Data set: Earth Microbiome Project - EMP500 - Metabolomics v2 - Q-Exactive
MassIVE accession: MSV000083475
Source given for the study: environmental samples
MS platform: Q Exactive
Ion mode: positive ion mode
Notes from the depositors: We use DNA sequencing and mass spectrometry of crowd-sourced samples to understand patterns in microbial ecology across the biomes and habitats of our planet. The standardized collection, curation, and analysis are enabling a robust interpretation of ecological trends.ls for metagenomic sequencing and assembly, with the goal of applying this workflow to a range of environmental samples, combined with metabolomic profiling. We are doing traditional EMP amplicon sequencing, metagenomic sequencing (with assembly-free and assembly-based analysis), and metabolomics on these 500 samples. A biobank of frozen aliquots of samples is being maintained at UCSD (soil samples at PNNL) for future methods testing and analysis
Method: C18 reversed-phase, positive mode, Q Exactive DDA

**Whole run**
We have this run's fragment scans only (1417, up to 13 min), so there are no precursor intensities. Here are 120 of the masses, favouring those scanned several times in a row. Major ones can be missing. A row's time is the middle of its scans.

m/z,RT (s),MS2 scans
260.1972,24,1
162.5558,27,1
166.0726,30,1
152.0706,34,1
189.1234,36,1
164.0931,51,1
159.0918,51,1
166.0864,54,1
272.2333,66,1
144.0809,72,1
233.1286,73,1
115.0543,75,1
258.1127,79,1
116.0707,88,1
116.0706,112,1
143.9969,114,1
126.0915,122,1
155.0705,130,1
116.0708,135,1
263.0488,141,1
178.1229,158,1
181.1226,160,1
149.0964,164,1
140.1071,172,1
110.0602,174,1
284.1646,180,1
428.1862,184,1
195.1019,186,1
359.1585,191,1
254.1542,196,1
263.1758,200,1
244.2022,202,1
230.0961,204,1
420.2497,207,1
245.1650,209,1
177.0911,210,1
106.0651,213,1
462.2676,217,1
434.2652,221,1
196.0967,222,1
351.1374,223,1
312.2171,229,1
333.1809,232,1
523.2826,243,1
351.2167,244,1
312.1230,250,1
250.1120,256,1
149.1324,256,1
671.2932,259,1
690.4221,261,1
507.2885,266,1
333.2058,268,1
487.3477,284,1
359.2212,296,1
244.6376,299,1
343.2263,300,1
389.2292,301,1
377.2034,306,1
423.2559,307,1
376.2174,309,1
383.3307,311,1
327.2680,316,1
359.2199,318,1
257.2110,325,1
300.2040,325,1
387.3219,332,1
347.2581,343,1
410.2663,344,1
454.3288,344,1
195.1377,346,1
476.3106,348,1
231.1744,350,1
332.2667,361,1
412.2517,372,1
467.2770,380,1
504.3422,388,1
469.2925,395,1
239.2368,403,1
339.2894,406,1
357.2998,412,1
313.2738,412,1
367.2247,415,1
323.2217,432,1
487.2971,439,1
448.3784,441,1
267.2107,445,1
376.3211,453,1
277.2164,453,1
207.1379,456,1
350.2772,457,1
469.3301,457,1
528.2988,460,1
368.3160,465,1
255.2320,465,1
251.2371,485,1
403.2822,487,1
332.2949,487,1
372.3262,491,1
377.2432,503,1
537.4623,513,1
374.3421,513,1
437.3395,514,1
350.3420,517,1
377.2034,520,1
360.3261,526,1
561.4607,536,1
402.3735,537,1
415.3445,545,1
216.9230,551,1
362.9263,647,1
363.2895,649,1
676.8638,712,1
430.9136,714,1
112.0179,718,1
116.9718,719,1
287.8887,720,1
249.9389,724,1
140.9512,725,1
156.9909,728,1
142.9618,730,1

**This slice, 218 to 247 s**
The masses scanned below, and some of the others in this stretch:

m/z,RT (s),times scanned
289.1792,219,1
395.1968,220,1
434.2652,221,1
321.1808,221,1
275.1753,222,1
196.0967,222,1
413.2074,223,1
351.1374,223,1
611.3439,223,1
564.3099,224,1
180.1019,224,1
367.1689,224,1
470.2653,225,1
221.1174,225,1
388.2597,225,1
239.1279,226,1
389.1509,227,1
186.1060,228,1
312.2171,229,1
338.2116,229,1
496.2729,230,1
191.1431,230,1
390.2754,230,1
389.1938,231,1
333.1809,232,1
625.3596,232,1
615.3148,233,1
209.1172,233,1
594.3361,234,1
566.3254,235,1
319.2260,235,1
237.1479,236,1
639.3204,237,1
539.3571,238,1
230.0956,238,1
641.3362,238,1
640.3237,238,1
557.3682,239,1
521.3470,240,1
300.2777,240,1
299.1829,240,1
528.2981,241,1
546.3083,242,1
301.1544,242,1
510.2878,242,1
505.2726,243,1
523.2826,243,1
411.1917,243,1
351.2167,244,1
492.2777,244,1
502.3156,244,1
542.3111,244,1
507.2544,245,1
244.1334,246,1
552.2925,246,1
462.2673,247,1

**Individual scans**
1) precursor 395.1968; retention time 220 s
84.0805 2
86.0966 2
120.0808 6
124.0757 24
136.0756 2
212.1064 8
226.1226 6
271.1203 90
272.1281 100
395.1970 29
Best ion formula, uncertain: C23H27N2O4+. Estimated probability 0.81.

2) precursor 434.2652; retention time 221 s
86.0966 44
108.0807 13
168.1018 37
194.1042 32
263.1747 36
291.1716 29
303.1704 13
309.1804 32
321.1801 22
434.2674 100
The ion is C23H36N3O5+. Estimated probability 0.98.

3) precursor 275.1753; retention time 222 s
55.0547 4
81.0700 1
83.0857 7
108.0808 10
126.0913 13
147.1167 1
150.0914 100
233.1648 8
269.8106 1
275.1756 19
Best ion formula, uncertain: C16H23N2O2+. May be an in-source fragment. Estimated probability 0.73.

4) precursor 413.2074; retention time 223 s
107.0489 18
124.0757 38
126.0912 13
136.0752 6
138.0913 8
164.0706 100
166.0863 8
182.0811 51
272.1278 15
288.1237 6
Ion C23H29N2O5+, likely [M+H]+ of C23H28N2O5; structure open. Estimated probability 0.82.

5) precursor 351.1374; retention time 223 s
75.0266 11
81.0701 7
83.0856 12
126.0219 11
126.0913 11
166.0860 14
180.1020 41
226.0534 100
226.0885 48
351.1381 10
Best ion formula, uncertain: C17H23N2O4S+. Estimated probability 0.54.

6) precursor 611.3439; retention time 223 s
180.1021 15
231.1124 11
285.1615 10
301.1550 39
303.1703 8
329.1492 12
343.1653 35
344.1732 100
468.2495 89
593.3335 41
Ion C33H47N4O7+, likely [M+H]+ of C33H46N4O7; structure open. Estimated probability 0.96. Class: Tetrapyrroles and derivatives.

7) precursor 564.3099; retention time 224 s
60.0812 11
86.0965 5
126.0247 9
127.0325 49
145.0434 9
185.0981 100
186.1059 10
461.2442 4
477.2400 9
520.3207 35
Mass differences fit CO2 to 520.3207. Low-mass fragments fit 60.0812 C3H10N+. Tentative formulas, best first: C29H46N3O6S+, score 0.20.

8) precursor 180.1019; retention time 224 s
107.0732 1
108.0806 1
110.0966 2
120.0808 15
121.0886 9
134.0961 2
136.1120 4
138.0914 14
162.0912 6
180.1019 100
The ion is C10H14NO2+. May be an in-source fragment. Estimated probability 0.99.

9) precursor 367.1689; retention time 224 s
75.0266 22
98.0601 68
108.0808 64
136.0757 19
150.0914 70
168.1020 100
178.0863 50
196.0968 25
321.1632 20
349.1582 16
Mass differences fit H2O to 349.1582, CH2O2 to 321.1632. Best ion formula, uncertain: C18H27N2O4S+. Estimated probability 0.60.

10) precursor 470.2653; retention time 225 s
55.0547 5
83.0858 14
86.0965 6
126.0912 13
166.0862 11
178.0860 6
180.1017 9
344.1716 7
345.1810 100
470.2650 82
The ion is C26H36N3O5+. May be an in-source fragment. Estimated probability 0.92.

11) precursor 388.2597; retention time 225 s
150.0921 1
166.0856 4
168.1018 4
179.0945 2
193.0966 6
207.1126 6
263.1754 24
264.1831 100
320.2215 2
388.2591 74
Tentative formulas, best first: C22H34N3O3+, score 0.78. The first would be C22H33N3O3 as [M+H]+.

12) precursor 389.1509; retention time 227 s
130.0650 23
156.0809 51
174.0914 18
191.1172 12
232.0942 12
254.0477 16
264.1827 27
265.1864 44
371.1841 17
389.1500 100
Low-mass fragments fit 156.0809 C11H10N+, 130.0650 C9H8N+. Commonly read as 130.0650 (indole methylene), though other structures fit.

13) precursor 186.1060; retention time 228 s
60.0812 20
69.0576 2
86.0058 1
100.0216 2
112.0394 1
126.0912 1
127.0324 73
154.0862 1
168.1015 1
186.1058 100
The ion is C8H16N3S+. Estimated probability 1.00.
Chance of each structure for C8H16N3S [M]+:
- 26% C[N+](C)(C)CCc1c[nH]c(=S)[nH]1
- 74% other

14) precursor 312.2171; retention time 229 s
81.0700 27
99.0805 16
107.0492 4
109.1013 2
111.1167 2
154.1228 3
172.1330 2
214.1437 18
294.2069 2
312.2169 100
The ion is C17H30NO4+. Estimated probability 0.98.

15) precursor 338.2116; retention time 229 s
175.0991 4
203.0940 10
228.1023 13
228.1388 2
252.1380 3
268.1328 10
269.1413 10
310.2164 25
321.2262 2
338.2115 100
The ion is C22H28NO2+. Estimated probability 0.97.

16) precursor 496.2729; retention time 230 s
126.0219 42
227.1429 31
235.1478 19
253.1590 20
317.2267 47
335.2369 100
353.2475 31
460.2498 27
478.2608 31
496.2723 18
The ion is C26H42NO6S+. Estimated probability 1.00. Class: Steroids and steroid derivatives.

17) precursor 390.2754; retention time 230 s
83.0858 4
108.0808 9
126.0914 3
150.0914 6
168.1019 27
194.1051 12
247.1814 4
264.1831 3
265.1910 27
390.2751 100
Low-mass fragments fit 150.0914 C9H12NO+, 126.0914 C7H12NO+, 108.0808 C7H10N+, 83.0858 C6H11+. Tentative formulas, best first: C22H36N3O3+, score 0.81. The first would be C22H35N3O3 as [M+H]+.

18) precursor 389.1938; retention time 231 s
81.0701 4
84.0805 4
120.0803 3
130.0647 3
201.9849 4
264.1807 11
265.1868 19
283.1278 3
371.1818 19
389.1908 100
Low-mass fragments fit 130.0647 C9H8N+, 120.0803 C8H10N+, 84.0805 C5H10N+, 81.0701 C6H9+. Commonly read as 130.0647 (indole methylene), 120.0803 (phenylalanine immonium), 84.0805 (lysine or pipecolate immonium), though other structures fit.

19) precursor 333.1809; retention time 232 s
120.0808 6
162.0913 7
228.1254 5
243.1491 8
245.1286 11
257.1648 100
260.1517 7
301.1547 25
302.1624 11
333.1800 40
Ion C18H25N2O4+, likely [M+H]+ of C18H24N2O4; structure open. Estimated probability 0.98.

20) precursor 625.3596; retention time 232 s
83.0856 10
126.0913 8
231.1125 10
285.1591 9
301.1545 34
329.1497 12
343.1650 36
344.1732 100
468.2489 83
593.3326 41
Ion C34H49N4O7+, likely [M+H]+ of C34H48N4O7; structure open. Estimated probability 0.98.

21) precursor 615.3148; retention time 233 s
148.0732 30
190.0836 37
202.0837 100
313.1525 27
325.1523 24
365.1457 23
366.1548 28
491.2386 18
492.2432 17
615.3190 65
Tentatively Urobilinogen, CCC1=C(C)C(Cc2[nH]c(Cc3[nH]c(CC4NC(=O)C(C)=C4CC)c(C)c3CCC(=O)O)c(CCC(=O)O)c2C)NC1=O (C33H44N4O6, [M+Na]+). Estimated probability 0.67.
Chance of each structure for C33H44N4O6 [M+Na]+:
- 67% Urobilinogen, CCC1=C(C)C(Cc2[nH]c(Cc3[nH]c(CC4NC(=O)C(C)=C4CC)c(C)c3CCC(=O)O)c(CCC(=O)O)c2C)NC1=O
- 8% CCC1=C(C)C(Cc2[nH]c(Cc3[nH]c(CC4NC(=O)C(CC)=C4C)c(C)c3CCC(=O)O)c(CCC(=O)O)c2C)NC1=O
- 25% other

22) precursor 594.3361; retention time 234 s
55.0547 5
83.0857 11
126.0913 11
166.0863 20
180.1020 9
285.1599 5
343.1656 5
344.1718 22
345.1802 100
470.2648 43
Best ion formula, uncertain: C33H45N4O6+. The selected precursor is its M+1 isotope peak. Estimated probability 0.70.

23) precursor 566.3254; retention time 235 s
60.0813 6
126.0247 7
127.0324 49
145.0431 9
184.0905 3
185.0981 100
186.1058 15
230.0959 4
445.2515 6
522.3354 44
Mass differences fit CO2 to 522.3354. Low-mass fragments fit 60.0813 C3H10N+. Tentative formulas, best first: C29H48N3O6S+, score 0.38.

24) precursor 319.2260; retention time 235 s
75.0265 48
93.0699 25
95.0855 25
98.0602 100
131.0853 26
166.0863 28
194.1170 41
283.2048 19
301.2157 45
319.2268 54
Mass differences fit H2O to 301.2157, 2 H2O to 283.2048. Best ion formula, uncertain: C20H31O3+. Estimated probability 0.86.

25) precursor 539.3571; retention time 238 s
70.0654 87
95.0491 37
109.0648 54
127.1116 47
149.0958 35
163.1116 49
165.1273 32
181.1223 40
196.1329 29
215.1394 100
Low-mass fragments fit 163.1116 C11H15O+, 127.1116 C8H15O+, 109.0648 C7H9O+, 95.0491 C6H7O+, 70.0654 C4H8N+. Commonly read as 70.0654 (proline immonium), though other structures fit.

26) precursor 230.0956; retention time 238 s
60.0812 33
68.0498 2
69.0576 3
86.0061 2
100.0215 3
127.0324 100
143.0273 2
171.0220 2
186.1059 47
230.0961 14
[M+H]+, C9H15N3O2S, C[N+](C)(C)C(Cc1c[nH]c(=S)[nH]1)C(=O)[O-], Ergothioneine [level 2]

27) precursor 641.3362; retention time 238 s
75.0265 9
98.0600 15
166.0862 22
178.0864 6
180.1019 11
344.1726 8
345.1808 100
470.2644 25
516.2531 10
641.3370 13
Low-mass fragments fit 98.0600 C5H8NO+.

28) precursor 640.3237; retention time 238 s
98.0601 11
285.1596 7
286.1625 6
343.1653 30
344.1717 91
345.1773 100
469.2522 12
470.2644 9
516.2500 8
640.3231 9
A weak lead: PC 22:4;O2, C30H52NO10P, [M+Na]+. This scan alone may not settle the call. Estimated probability 0.56.

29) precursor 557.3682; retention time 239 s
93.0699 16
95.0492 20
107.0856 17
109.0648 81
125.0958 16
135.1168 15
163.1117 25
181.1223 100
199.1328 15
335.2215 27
Low-mass fragments fit 163.1117 C11H15O+, 109.0648 C7H9O+, 107.0856 C8H11+, 95.0492 C6H7O+, 93.0699 C7H9+.

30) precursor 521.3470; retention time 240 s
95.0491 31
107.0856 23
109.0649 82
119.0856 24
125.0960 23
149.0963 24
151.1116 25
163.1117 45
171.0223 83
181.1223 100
Best ion formula, uncertain: C30H49O7+. This ion alone may not settle the call. Estimated probability 0.75.

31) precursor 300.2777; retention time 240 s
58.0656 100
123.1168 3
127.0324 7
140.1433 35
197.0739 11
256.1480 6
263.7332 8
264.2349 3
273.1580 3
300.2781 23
Low-mass fragments fit 58.0656 C3H8N+.

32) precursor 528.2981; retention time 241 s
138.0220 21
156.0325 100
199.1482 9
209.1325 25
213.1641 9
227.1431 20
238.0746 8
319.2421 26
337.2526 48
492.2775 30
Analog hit: a known compound | CC(CCC(=O)NC(CS(=O)(=O)O)C(=O)O)C1CCC2C3C(O)CC4CC(O)CCC4(C)C3CC(O)C12C | [M+H-H2O]+ | delta -13.9793 | +H2 -O. Ion formula C27H46NO7S+. Reads as a carbonyl reduced to CH2. The formula is firmer than the structure.

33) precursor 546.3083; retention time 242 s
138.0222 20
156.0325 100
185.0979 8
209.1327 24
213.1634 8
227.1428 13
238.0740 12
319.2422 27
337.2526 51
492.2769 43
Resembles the [M+H]+ spectrum of Taurocholic acid (CC(CCC(=O)NCCS(=O)(=O)O)C1CCC2C3C(O)CC4CC(O)CCC4(C)C3CC(O)C12C, m/z 516.2990); the precursor differs by +CH2O. Ion C27H48NO8S+, neutral C27H47NO8S. Treat the relationship as a lead only.

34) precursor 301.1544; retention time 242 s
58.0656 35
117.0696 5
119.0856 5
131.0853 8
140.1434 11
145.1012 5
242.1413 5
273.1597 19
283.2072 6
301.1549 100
Mass differences fit CO to 273.1597. Low-mass fragments fit 145.1012 C11H13+, 131.0853 C10H11+, 119.0856 C9H11+, 117.0696 C9H9+, 58.0656 C3H8N+. Tentative formulas, best first: C17H21N2O3+, score 0.77. The first would be C17H20N2O3 as [M+H]+.

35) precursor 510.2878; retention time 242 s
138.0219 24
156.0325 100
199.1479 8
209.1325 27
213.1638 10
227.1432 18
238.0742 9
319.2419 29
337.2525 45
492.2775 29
Comes out with scan 33, and the two masses fit one molecule, C27H47NO8S, as [M+H]+ there and [M+H-2H2O]+ here. So this ion is probably C27H44NO6S+.

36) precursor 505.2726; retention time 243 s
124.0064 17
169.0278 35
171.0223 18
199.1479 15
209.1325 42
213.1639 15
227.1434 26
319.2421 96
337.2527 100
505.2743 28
Tentative formulas, best first: C27H41N2O5S+, score 0.79. The first would be C27H37NO5S as [M+NH4]+.

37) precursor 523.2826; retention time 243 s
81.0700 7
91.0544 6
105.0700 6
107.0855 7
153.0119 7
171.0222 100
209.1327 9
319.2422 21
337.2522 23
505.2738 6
Low-mass fragments fit 107.0855 C8H11+, 105.0700 C8H9+, 91.0544 C7H7+, 81.0700 C6H9+. Tentative formulas, best first: C27H43N2O6S+, score 0.39.

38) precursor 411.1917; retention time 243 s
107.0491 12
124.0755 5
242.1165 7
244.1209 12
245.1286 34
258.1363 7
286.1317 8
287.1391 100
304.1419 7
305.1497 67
Tentatively COc1cc(C=CC(=O)NCCCCNC(=O)C=Cc2ccc(O)cc2)ccc1O (C23H26N2O5, [M+H]+). This scan alone may not settle the call. Estimated probability 0.58.
Chance of each structure for C23H26N2O5 [M+H]+:
- 58% COc1cc(C=CC(=O)NCCCCNC(=O)C=Cc2ccc(O)cc2)ccc1O
- 3% Coumaroyl feruloylputrescine, COc1cc(C=CC(=O)N(CCCCN)C(=O)C=Cc2ccc(O)cc2)ccc1O
- 39% other

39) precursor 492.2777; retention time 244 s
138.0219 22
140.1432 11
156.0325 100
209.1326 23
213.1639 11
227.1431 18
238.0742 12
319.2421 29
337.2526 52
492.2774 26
Best ion formula, uncertain: C27H42NO5S+. Estimated probability 0.85. Class: Steroids and steroid derivatives.

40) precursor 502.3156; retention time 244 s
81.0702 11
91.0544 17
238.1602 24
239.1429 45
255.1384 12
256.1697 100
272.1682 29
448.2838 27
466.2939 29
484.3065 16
Mass differences fit 2 H2O to 466.2939, 3 H2O to 448.2838. Best ion formula, uncertain: C29H44NO6+. Estimated probability 0.54.

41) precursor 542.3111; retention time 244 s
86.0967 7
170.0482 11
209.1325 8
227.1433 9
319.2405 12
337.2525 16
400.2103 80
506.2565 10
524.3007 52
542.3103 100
Mass differences fit H2O to 524.3007. Low-mass fragments fit 86.0967 C5H12N+.

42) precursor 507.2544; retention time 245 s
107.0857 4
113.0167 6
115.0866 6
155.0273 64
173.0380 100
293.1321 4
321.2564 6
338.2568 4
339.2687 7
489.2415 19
Ion C26H39N2O6S+, likely [M+H]+ of C26H38N2O6S; structure open. Estimated probability 0.76. Class: Fatty Acyls.

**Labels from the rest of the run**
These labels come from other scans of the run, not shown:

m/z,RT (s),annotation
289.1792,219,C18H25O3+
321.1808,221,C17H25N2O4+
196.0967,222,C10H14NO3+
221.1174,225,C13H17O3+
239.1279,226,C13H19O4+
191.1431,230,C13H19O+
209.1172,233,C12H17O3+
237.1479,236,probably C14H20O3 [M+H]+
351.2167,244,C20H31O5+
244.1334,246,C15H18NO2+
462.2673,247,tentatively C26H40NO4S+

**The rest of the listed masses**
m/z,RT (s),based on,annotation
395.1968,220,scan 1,tentatively C23H27N2O4+
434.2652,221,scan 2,C23H36N3O5+
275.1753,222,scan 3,tentatively C16H23N2O2+
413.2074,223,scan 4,probably C23H28N2O5 [M+H]+
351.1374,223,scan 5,tentatively C17H23N2O4S+
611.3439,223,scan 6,probably C33H46N4O7 [M+H]+
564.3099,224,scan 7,unknown
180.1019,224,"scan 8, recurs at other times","C10H14NO2+ (perhaps background, or a peak's tail)"
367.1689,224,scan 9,tentatively C18H27N2O4S+
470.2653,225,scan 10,probably C26H36N3O5+
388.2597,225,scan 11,unknown
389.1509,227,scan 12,unknown
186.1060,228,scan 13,C8H16N3S+
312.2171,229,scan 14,C17H30NO4+
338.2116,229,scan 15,C22H28NO2+
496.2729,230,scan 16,C26H42NO6S+
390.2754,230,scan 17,unknown
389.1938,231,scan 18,unknown
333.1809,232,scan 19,probably C18H24N2O4 [M+H]+
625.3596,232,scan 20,probably C34H48N4O7 [M+H]+
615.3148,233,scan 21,"tentatively Urobilinogen, C33H44N4O6 [M+Na]+"
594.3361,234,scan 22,perhaps an isotope peak of C33H45N4O6+
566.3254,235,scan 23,unknown
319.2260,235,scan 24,tentatively C20H31O3+
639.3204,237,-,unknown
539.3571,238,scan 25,unknown
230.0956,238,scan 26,"putatively Ergothioneine, C9H15N3O2S [M+H]+"
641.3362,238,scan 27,unknown
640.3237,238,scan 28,"tentatively PC 22:4;O2, C30H52NO10P [M+Na]+"
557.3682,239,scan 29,unknown
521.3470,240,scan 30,tentatively C30H49O7+
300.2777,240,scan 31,unknown
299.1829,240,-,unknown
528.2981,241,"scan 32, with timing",probably [M+H-H2O]+ of the molecule that gives 546.3083 (C27H47NO8S)
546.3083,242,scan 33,probably C27H47NO8S [M+H]+
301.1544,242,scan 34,unknown
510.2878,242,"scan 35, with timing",probably [M+H-2H2O]+ of the molecule that gives 546.3083 (C27H47NO8S)
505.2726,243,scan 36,unknown
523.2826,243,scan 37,unknown
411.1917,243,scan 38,"tentatively COc1cc(C=CC(=O)NCCCCNC(=O)C=Cc2ccc(O)cc2)ccc1O, C23H26N2O5 [M+H]+"
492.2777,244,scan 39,tentatively C27H42NO5S+
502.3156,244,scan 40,tentatively C29H44NO6+
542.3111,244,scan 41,unknown
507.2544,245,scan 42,probably C26H38N2O6S [M+H]+
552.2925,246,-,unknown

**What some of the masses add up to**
- At 242 s, 3 masses probably come from one molecule, C27H47NO8S: 546.3083 [M+H]+, 528.2981 [M+H-H2O]+ and 510.2878 [M+H-2H2O]+.